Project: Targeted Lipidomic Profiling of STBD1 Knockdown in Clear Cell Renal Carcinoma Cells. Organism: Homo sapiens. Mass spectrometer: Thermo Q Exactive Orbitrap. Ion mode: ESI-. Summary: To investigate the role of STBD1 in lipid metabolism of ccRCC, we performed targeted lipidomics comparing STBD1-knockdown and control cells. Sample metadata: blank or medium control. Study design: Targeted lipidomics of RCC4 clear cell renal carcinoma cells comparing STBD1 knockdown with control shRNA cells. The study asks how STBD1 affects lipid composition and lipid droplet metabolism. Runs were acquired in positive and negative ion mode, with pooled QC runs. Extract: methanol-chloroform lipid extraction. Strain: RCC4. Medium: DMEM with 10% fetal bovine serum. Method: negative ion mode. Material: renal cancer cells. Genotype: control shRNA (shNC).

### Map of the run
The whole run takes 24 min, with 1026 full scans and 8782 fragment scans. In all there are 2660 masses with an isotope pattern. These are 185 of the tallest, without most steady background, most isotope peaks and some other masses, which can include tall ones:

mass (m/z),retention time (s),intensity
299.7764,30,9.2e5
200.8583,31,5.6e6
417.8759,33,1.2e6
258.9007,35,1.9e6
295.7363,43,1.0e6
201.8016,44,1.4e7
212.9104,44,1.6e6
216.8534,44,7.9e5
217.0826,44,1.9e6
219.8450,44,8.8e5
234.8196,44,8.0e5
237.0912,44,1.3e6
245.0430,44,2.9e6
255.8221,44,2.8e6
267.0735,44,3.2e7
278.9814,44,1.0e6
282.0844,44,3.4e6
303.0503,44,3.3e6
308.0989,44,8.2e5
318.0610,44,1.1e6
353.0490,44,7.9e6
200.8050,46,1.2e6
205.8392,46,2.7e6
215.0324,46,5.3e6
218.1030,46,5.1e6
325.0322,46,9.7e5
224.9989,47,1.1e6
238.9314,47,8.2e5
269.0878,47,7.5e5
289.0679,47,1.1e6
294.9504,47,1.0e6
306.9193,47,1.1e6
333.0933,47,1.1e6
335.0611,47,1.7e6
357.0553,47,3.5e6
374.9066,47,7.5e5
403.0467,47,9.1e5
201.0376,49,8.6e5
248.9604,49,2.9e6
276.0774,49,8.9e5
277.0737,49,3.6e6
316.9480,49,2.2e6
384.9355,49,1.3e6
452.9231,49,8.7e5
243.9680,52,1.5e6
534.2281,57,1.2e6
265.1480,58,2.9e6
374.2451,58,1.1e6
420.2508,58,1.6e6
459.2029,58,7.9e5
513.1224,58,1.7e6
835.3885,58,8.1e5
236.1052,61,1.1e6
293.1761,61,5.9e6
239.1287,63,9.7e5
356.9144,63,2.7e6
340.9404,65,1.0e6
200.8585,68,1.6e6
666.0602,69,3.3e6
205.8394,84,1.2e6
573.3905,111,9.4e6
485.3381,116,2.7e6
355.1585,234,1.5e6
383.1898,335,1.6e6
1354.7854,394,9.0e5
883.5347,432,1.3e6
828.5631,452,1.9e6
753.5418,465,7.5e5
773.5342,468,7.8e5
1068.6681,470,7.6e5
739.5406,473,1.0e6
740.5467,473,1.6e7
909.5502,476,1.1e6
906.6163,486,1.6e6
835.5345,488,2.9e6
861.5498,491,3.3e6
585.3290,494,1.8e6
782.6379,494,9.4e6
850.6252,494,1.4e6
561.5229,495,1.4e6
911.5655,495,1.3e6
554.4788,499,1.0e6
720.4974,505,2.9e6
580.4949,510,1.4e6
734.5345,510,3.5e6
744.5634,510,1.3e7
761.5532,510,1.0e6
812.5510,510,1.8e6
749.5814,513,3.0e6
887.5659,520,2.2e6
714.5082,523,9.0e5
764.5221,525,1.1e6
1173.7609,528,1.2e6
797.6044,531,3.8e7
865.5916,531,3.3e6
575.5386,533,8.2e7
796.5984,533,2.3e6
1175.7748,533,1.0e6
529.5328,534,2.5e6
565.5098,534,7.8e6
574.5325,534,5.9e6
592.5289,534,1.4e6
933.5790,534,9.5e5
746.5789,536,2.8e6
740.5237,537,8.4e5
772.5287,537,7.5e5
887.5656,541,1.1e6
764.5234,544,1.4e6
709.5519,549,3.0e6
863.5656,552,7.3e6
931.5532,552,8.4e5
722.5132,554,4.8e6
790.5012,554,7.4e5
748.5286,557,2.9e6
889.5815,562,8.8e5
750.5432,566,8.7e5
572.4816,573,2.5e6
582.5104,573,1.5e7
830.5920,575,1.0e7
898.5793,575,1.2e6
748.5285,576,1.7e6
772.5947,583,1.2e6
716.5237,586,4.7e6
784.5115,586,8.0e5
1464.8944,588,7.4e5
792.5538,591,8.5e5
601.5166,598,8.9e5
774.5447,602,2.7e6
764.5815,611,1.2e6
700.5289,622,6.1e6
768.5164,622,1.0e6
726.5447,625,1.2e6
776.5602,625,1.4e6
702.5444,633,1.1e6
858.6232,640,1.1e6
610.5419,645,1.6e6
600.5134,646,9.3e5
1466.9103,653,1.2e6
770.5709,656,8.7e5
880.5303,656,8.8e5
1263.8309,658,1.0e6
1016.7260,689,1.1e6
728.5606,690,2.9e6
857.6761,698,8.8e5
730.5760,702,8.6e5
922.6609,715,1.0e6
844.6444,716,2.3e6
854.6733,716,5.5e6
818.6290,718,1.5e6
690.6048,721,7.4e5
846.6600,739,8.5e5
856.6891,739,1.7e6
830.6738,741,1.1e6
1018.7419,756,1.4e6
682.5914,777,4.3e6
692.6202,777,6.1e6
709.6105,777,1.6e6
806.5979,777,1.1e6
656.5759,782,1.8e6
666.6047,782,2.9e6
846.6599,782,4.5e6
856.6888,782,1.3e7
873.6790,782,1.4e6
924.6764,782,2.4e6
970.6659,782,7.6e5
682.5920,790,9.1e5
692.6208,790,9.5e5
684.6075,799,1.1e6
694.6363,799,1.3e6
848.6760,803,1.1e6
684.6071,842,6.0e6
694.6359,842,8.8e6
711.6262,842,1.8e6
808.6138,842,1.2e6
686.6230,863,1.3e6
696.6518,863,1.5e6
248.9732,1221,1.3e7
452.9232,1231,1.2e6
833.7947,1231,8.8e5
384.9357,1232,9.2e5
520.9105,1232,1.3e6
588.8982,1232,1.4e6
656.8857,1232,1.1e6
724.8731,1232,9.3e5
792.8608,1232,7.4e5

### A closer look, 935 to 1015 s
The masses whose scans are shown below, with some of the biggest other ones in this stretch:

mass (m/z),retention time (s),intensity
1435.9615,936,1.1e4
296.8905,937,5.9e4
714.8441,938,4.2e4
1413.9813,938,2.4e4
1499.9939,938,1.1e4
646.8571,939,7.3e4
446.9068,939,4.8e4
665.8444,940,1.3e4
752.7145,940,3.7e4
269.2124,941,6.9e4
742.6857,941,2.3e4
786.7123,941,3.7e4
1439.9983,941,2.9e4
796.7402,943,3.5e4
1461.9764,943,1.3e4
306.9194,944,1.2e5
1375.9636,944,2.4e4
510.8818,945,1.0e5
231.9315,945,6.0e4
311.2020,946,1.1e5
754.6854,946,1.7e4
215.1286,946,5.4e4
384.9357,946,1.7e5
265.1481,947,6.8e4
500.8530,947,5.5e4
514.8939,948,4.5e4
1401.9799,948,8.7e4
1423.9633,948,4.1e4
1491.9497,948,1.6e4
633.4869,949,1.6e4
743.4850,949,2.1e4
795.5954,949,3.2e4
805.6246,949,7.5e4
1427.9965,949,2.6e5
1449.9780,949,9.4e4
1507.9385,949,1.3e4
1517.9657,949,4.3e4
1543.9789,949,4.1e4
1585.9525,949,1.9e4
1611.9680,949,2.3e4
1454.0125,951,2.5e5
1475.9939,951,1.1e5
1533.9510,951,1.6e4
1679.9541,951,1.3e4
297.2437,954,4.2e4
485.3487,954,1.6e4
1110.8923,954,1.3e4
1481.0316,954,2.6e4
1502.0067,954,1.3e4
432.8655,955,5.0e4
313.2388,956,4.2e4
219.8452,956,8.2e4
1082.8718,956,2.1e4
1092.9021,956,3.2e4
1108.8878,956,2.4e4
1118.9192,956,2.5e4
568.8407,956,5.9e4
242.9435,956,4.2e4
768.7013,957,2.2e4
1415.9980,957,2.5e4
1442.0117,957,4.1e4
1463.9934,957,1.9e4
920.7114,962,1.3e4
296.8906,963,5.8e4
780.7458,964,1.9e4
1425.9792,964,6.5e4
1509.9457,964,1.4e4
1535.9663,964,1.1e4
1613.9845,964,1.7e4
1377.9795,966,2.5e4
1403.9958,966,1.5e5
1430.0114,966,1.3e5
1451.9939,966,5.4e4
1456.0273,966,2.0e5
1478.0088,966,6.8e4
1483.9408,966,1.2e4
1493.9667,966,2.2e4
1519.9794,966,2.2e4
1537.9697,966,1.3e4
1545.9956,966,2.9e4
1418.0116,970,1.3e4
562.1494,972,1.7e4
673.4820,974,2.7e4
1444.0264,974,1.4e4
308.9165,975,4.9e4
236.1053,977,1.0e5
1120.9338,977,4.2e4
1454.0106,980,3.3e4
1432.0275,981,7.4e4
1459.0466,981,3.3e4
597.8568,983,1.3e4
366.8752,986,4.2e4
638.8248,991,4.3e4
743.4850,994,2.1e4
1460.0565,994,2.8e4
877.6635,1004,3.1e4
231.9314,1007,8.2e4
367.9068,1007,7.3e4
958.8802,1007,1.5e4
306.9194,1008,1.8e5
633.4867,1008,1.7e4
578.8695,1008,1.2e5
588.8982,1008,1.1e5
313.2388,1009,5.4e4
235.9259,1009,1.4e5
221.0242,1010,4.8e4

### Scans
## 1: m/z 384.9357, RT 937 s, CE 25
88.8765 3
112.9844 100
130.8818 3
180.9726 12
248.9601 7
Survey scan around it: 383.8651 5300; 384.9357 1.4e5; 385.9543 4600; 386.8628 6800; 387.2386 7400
Likely salt cluster ion: C6O6F9Na2-. Confidence 0.96.

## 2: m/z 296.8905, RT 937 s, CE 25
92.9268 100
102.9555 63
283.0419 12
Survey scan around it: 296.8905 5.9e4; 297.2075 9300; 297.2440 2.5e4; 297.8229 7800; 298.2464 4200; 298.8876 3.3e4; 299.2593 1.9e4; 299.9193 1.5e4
Likely salt cluster ion: C3H3O6Cl2Na4-. A better scan would help confirm this. Confidence 0.92.

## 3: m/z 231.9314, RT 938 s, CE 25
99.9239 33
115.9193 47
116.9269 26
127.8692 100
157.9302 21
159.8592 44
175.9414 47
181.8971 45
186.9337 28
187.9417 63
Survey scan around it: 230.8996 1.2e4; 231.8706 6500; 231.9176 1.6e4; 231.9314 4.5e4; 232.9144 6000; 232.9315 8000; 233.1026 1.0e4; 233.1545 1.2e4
Reads as inorganic or metal-containing ion. Confidence 0.80.

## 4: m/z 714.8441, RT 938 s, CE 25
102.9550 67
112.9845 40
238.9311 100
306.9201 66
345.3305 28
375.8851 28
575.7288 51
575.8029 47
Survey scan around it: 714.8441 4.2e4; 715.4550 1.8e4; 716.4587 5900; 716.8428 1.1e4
Likely salt cluster ion: C10H10O20ClNa10-. Confidence 0.67.

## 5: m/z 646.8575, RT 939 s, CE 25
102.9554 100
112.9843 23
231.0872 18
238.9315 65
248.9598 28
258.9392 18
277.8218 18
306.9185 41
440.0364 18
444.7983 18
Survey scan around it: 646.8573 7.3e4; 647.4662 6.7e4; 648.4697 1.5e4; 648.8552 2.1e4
Reads as inorganic or metal-containing ion. Confidence 0.80.

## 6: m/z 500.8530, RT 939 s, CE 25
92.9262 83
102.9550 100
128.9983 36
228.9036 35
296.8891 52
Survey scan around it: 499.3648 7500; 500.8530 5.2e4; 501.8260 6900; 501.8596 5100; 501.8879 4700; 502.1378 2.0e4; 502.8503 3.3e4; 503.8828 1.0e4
Reads as inorganic or metal-containing ion. Confidence 0.80.

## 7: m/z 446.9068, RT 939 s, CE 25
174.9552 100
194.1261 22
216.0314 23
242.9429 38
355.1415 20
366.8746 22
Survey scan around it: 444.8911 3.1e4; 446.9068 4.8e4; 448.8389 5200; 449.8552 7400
Reads as inorganic or metal-containing ion. Confidence 0.65.

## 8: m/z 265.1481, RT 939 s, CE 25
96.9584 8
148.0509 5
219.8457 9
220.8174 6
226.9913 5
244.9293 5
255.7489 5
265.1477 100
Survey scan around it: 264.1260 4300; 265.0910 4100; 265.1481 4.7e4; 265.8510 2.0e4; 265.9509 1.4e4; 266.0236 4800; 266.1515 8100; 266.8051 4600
Reads as inorganic or metal-containing ion. A better scan would help confirm this. Confidence 0.78.

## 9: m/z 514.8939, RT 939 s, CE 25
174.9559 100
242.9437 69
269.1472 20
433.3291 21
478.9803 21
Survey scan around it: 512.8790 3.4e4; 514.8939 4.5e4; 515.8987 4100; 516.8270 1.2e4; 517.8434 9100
Reads as inorganic or metal-containing ion. Confidence 0.65.

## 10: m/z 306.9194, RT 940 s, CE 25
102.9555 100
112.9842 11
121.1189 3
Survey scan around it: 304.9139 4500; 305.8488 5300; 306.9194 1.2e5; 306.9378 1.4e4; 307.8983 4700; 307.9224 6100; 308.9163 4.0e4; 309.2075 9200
Reads as inorganic or metal-containing ion. Confidence 0.65.

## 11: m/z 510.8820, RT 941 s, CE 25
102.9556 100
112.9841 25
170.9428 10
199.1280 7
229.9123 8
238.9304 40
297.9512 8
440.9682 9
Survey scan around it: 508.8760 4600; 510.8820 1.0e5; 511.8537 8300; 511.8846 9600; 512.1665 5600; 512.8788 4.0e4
Reads as inorganic or metal-containing ion. Confidence 0.80.

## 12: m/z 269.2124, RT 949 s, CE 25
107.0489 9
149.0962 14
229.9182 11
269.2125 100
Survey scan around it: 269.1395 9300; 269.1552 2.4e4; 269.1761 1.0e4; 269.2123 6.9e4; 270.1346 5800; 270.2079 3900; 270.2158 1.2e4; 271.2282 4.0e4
Ion formula probably C16H29O3-.

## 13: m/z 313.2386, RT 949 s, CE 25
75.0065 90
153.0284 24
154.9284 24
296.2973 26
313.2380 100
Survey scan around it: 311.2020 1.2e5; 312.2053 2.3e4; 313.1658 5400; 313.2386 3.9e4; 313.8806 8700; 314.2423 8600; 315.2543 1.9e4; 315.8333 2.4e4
Ion formula probably C18H33O4-. Much of the strong signal is not assigned to this ion.

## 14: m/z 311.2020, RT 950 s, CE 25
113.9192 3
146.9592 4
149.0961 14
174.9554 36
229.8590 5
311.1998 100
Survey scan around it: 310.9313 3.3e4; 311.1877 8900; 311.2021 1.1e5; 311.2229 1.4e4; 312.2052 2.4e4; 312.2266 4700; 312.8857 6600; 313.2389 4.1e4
Ion formula probably C21H27O2-.

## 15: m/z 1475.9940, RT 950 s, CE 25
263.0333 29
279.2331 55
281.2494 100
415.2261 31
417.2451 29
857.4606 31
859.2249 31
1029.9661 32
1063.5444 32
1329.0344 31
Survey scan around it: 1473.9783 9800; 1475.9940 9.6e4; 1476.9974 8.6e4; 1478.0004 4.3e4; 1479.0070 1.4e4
A weak lead: CL 72:5, C81H148O17P2, [M+Na-2H]-. Another ion of the same compound would help confirm this. Confidence 0.67.
Assigned peaks: 281.2494: C18H33O2- | 279.2331: C18H31O2-

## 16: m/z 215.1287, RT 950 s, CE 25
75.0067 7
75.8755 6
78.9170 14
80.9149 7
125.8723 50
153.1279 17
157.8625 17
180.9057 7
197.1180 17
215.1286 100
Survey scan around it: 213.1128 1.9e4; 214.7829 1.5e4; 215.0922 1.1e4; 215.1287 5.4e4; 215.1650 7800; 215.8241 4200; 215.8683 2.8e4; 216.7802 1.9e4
C11H19O4-; most likely C11H20O4 as [M-H]-. No structure assigned.

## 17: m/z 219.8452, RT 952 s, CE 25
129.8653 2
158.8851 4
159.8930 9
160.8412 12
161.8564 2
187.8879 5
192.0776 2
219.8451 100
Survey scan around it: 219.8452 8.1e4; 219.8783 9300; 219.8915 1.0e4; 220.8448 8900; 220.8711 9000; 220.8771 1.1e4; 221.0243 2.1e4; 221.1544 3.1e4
Reads as inorganic or metal-containing ion. Confidence 0.80.

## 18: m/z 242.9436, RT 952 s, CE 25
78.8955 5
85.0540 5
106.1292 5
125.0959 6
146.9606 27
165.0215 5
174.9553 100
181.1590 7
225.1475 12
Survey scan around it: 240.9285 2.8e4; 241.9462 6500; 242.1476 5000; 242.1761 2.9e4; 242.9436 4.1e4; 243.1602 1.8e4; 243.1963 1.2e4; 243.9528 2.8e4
Reads as inorganic or metal-containing ion. A better scan would help confirm this. Confidence 0.78.

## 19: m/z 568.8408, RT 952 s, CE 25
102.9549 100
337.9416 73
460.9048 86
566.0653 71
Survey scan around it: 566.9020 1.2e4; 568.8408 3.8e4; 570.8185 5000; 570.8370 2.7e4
Reads as inorganic or metal-containing ion. Confidence 0.65.

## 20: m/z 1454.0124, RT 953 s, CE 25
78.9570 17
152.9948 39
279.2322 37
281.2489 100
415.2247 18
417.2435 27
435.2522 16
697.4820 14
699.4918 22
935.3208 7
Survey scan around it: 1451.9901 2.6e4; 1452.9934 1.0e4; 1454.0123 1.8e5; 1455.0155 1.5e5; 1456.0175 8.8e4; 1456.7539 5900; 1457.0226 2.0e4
Elutes with scan 15, and the two masses fit one molecule, C81H148O17P2, as [M+Na-2H]- there and [M-H]- here. That would make the ion C81H147O17P2-.
Assigned peaks: 435.2522: C21H40O7P- | 417.2435: C28H33O3- | 415.2247: C21H36O6P- | 281.2489: C18H33O2- | 279.2322: C18H31O2- | 152.9948: C3H6O5P-

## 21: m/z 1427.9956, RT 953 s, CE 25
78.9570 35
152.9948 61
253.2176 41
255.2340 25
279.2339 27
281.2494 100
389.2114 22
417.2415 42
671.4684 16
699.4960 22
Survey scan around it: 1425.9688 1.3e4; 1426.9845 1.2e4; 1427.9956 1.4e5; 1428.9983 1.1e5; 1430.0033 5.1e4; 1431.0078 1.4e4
A weak lead: CL 70:4, C79H146O17P2, [M-H]-. A better scan would help confirm this. Confidence 0.68.
Assigned peaks: 417.2415: C21H38O6P- | 389.2114: C26H29O3- | 281.2494: C18H33O2- | 253.2176: C16H29O2- | 152.9948: C3H6O5P-

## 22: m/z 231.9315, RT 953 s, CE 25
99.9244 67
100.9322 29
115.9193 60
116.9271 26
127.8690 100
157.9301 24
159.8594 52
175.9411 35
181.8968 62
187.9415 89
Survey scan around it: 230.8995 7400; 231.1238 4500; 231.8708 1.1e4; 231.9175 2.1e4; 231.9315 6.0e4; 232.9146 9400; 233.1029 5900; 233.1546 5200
Reads as inorganic or metal-containing ion. Confidence 0.80.

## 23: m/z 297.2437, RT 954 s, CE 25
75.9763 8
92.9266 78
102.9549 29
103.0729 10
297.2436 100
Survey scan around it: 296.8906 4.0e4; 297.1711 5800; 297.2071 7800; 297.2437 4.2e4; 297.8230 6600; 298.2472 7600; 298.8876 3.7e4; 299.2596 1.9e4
Ion formula C18H33O3-; adduct and structure open. The spectrum may be mixed.

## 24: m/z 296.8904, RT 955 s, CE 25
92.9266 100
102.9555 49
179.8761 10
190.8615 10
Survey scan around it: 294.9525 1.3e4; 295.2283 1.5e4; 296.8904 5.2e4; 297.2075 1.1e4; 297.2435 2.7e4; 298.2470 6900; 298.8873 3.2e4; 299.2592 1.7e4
Reads as inorganic or metal-containing ion. Confidence 0.65.

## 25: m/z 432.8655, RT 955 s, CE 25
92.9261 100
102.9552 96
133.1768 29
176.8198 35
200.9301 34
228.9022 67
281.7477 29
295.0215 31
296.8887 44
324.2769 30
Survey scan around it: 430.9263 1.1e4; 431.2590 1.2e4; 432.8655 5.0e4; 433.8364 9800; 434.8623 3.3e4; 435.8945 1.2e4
Reads as inorganic or metal-containing ion. Confidence 0.65.

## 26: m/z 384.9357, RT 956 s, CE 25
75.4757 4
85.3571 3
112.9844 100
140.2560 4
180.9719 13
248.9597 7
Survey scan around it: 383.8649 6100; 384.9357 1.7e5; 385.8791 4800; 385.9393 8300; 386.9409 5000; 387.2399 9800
Likely salt cluster ion: C6O6F9Na2-. Confidence 0.96.

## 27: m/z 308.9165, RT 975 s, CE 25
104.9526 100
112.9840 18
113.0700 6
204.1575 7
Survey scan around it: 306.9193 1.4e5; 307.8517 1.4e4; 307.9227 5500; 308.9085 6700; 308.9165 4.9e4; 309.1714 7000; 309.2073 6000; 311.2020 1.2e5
Reads as inorganic or metal-containing ion. Confidence 0.65.

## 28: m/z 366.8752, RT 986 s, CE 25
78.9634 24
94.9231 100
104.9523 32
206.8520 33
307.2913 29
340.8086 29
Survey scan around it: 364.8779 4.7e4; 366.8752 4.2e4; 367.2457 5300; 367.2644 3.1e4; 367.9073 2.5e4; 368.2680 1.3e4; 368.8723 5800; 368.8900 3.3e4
Reads as inorganic or metal-containing ion. Confidence 0.65.

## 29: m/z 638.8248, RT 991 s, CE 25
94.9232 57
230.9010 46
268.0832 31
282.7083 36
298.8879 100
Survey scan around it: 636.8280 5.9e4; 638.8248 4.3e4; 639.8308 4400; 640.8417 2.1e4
Reads as inorganic or metal-containing ion. Confidence 0.65.

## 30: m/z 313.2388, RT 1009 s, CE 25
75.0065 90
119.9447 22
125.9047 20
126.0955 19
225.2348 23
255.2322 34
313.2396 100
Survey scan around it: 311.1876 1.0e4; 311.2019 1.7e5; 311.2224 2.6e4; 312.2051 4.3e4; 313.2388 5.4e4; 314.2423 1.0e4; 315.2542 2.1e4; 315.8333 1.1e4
Ion formula probably C18H33O4-. Much of the strong signal is not assigned to this ion.

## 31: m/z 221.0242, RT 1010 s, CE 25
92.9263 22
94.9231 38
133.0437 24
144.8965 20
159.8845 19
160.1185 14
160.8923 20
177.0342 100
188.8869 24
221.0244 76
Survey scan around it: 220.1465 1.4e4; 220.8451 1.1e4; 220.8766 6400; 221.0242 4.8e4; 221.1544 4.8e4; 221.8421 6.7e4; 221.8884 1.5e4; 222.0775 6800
Reads as inorganic or metal-containing ion. Confidence 0.80. The spectrum may be mixed.

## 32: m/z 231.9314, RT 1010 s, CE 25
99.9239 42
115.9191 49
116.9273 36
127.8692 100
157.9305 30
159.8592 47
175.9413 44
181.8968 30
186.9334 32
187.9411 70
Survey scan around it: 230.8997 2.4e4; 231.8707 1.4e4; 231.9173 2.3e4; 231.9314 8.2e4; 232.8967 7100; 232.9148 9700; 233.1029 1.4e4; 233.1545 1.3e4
Reads as inorganic or metal-containing ion. Confidence 0.80.

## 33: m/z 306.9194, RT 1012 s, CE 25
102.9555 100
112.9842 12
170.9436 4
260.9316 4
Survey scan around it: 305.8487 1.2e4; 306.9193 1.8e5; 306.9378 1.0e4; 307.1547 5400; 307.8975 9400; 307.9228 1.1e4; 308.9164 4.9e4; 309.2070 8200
Reads as inorganic or metal-containing ion. Confidence 0.80.

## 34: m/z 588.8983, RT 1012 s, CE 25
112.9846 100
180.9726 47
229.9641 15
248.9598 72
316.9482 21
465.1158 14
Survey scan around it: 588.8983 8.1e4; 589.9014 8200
Reads as inorganic or metal-containing ion. Confidence 0.80.

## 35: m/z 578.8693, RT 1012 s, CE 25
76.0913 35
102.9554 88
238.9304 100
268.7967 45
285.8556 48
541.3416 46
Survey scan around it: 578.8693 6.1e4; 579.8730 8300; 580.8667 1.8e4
Reads as inorganic or metal-containing ion. Confidence 0.65.

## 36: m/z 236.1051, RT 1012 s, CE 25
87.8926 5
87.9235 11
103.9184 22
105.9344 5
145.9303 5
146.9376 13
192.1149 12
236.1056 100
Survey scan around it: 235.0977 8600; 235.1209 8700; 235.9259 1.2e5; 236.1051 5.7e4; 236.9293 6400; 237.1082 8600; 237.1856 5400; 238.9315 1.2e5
Reads as inorganic or metal-containing ion. Confidence 0.80. The spectrum may be mixed.

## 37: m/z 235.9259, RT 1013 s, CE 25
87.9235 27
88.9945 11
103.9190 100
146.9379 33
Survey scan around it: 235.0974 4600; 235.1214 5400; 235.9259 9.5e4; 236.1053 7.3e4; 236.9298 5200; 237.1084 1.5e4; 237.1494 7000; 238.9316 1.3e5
Reads as inorganic or metal-containing ion. Confidence 0.80.

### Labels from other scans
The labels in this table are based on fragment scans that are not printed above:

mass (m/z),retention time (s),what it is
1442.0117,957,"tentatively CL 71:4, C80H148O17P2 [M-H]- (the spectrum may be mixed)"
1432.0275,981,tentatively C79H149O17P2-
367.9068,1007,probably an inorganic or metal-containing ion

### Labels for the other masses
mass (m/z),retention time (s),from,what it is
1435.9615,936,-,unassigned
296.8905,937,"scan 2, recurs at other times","probably a salt cluster ion (perhaps background, or a peak's tail)"
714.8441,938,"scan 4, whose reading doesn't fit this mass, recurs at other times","unassigned (perhaps background, or a peak's tail)"
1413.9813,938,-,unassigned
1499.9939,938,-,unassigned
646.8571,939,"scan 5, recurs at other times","probably an inorganic or metal-containing ion (perhaps background, or a peak's tail)"
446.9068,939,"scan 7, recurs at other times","probably an inorganic or metal-containing ion (perhaps background, or a peak's tail)"
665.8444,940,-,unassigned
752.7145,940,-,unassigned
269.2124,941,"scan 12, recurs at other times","tentatively C16H29O3- (perhaps background, or a peak's tail)"
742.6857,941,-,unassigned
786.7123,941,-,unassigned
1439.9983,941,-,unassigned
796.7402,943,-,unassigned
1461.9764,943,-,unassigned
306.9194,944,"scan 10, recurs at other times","probably an inorganic or metal-containing ion (perhaps background, or a peak's tail)"
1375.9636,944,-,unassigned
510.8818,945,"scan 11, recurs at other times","probably an inorganic or metal-containing ion (perhaps background, or a peak's tail)"
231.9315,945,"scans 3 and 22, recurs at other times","probably an inorganic or metal-containing ion (perhaps background, or a peak's tail)"
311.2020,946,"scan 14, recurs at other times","tentatively C21H27O2- (perhaps background, or a peak's tail)"
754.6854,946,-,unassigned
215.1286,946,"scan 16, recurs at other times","probably C11H20O4 [M-H]- (perhaps background, or a peak's tail)"
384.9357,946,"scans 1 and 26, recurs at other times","probably a salt cluster ion (perhaps background, or a peak's tail)"
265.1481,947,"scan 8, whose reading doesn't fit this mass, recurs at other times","unassigned (perhaps background, or a peak's tail)"
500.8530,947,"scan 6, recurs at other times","probably an inorganic or metal-containing ion (perhaps background, or a peak's tail)"
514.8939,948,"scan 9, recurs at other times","probably an inorganic or metal-containing ion (perhaps background, or a peak's tail)"
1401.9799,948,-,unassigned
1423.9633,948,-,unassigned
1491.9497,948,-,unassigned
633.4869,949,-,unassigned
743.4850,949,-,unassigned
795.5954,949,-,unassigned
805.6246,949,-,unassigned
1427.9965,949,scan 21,"tentatively CL 70:4, C79H146O17P2 [M-H]-"
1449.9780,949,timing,probably [M+Na-2H]- of the molecule that gives 1427.9965 (tentatively CL 70:4)
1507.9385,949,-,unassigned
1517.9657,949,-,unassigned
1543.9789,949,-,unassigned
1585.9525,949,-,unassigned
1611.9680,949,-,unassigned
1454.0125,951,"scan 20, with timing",probably [M-H]- of the molecule that gives 1475.9939 (tentatively CL 72:5)
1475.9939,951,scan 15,"tentatively CL 72:5, C81H148O17P2 [M+Na-2H]-"
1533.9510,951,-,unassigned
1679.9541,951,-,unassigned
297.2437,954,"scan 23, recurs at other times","probably C18H33O3- (the spectrum may be mixed) (perhaps background, or a peak's tail)"
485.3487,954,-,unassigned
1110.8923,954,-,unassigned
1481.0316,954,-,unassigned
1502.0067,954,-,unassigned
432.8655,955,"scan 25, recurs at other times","probably an inorganic or metal-containing ion (perhaps background, or a peak's tail)"
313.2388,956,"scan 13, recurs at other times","tentatively C18H33O4- (the spectrum may be mixed) (perhaps background, or a peak's tail)"
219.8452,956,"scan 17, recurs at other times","probably an inorganic or metal-containing ion (perhaps background, or a peak's tail)"
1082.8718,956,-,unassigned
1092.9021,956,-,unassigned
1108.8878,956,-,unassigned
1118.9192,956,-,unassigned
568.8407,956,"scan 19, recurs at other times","probably an inorganic or metal-containing ion (perhaps background, or a peak's tail)"
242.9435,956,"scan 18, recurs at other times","probably an inorganic or metal-containing ion (perhaps background, or a peak's tail)"
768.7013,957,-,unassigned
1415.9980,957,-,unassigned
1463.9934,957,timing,probably [M+Na-2H]- of the molecule that gives 1442.0117 (tentatively CL 71:4)
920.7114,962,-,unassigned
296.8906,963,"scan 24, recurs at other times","probably an inorganic or metal-containing ion (perhaps background, or a peak's tail)"
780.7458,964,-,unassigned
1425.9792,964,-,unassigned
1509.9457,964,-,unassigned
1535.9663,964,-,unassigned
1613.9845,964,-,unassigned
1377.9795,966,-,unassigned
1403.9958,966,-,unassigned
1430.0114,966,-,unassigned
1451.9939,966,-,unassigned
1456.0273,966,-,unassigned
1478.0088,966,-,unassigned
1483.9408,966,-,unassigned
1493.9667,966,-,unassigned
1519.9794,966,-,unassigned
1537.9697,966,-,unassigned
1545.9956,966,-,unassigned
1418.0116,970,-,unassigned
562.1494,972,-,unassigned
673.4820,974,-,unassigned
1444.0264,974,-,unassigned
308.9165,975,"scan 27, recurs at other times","probably an inorganic or metal-containing ion (perhaps background, or a peak's tail)"
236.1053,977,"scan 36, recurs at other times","probably an inorganic or metal-containing ion (perhaps background, or a peak's tail)"
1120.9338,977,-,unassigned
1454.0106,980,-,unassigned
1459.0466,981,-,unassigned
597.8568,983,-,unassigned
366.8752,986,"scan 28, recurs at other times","probably an inorganic or metal-containing ion (perhaps background, or a peak's tail)"
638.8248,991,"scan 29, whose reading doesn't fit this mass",unassigned
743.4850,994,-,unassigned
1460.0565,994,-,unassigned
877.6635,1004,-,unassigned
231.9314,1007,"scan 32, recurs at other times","probably an inorganic or metal-containing ion (perhaps background, or a peak's tail)"
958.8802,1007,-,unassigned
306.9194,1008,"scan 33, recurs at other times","probably an inorganic or metal-containing ion (perhaps background, or a peak's tail)"
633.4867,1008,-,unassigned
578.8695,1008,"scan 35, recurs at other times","probably an inorganic or metal-containing ion (perhaps background, or a peak's tail)"
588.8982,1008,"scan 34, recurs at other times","probably an inorganic or metal-containing ion (perhaps background, or a peak's tail)"
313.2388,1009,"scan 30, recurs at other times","tentatively C18H33O4- (the spectrum may be mixed) (perhaps background, or a peak's tail)"
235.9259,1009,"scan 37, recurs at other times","probably an inorganic or metal-containing ion (perhaps background, or a peak's tail)"
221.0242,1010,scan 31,probably an inorganic or metal-containing ion

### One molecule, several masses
- At 949 s, 2 masses probably come from one molecule, tentatively CL 70:4 (C79H146O17P2): 1427.9965 [M-H]- and 1449.9780 [M+Na-2H]-.
- At 951 s, 2 masses probably come from one molecule, tentatively CL 72:5 (C81H148O17P2): 1475.9939 [M+Na-2H]- and 1454.0125 [M-H]-.
- At 957 s, 2 masses probably come from one molecule, tentatively CL 71:4 (C80H148O17P2): 1442.0117 [M-H]- and 1463.9934 [M+Na-2H]-.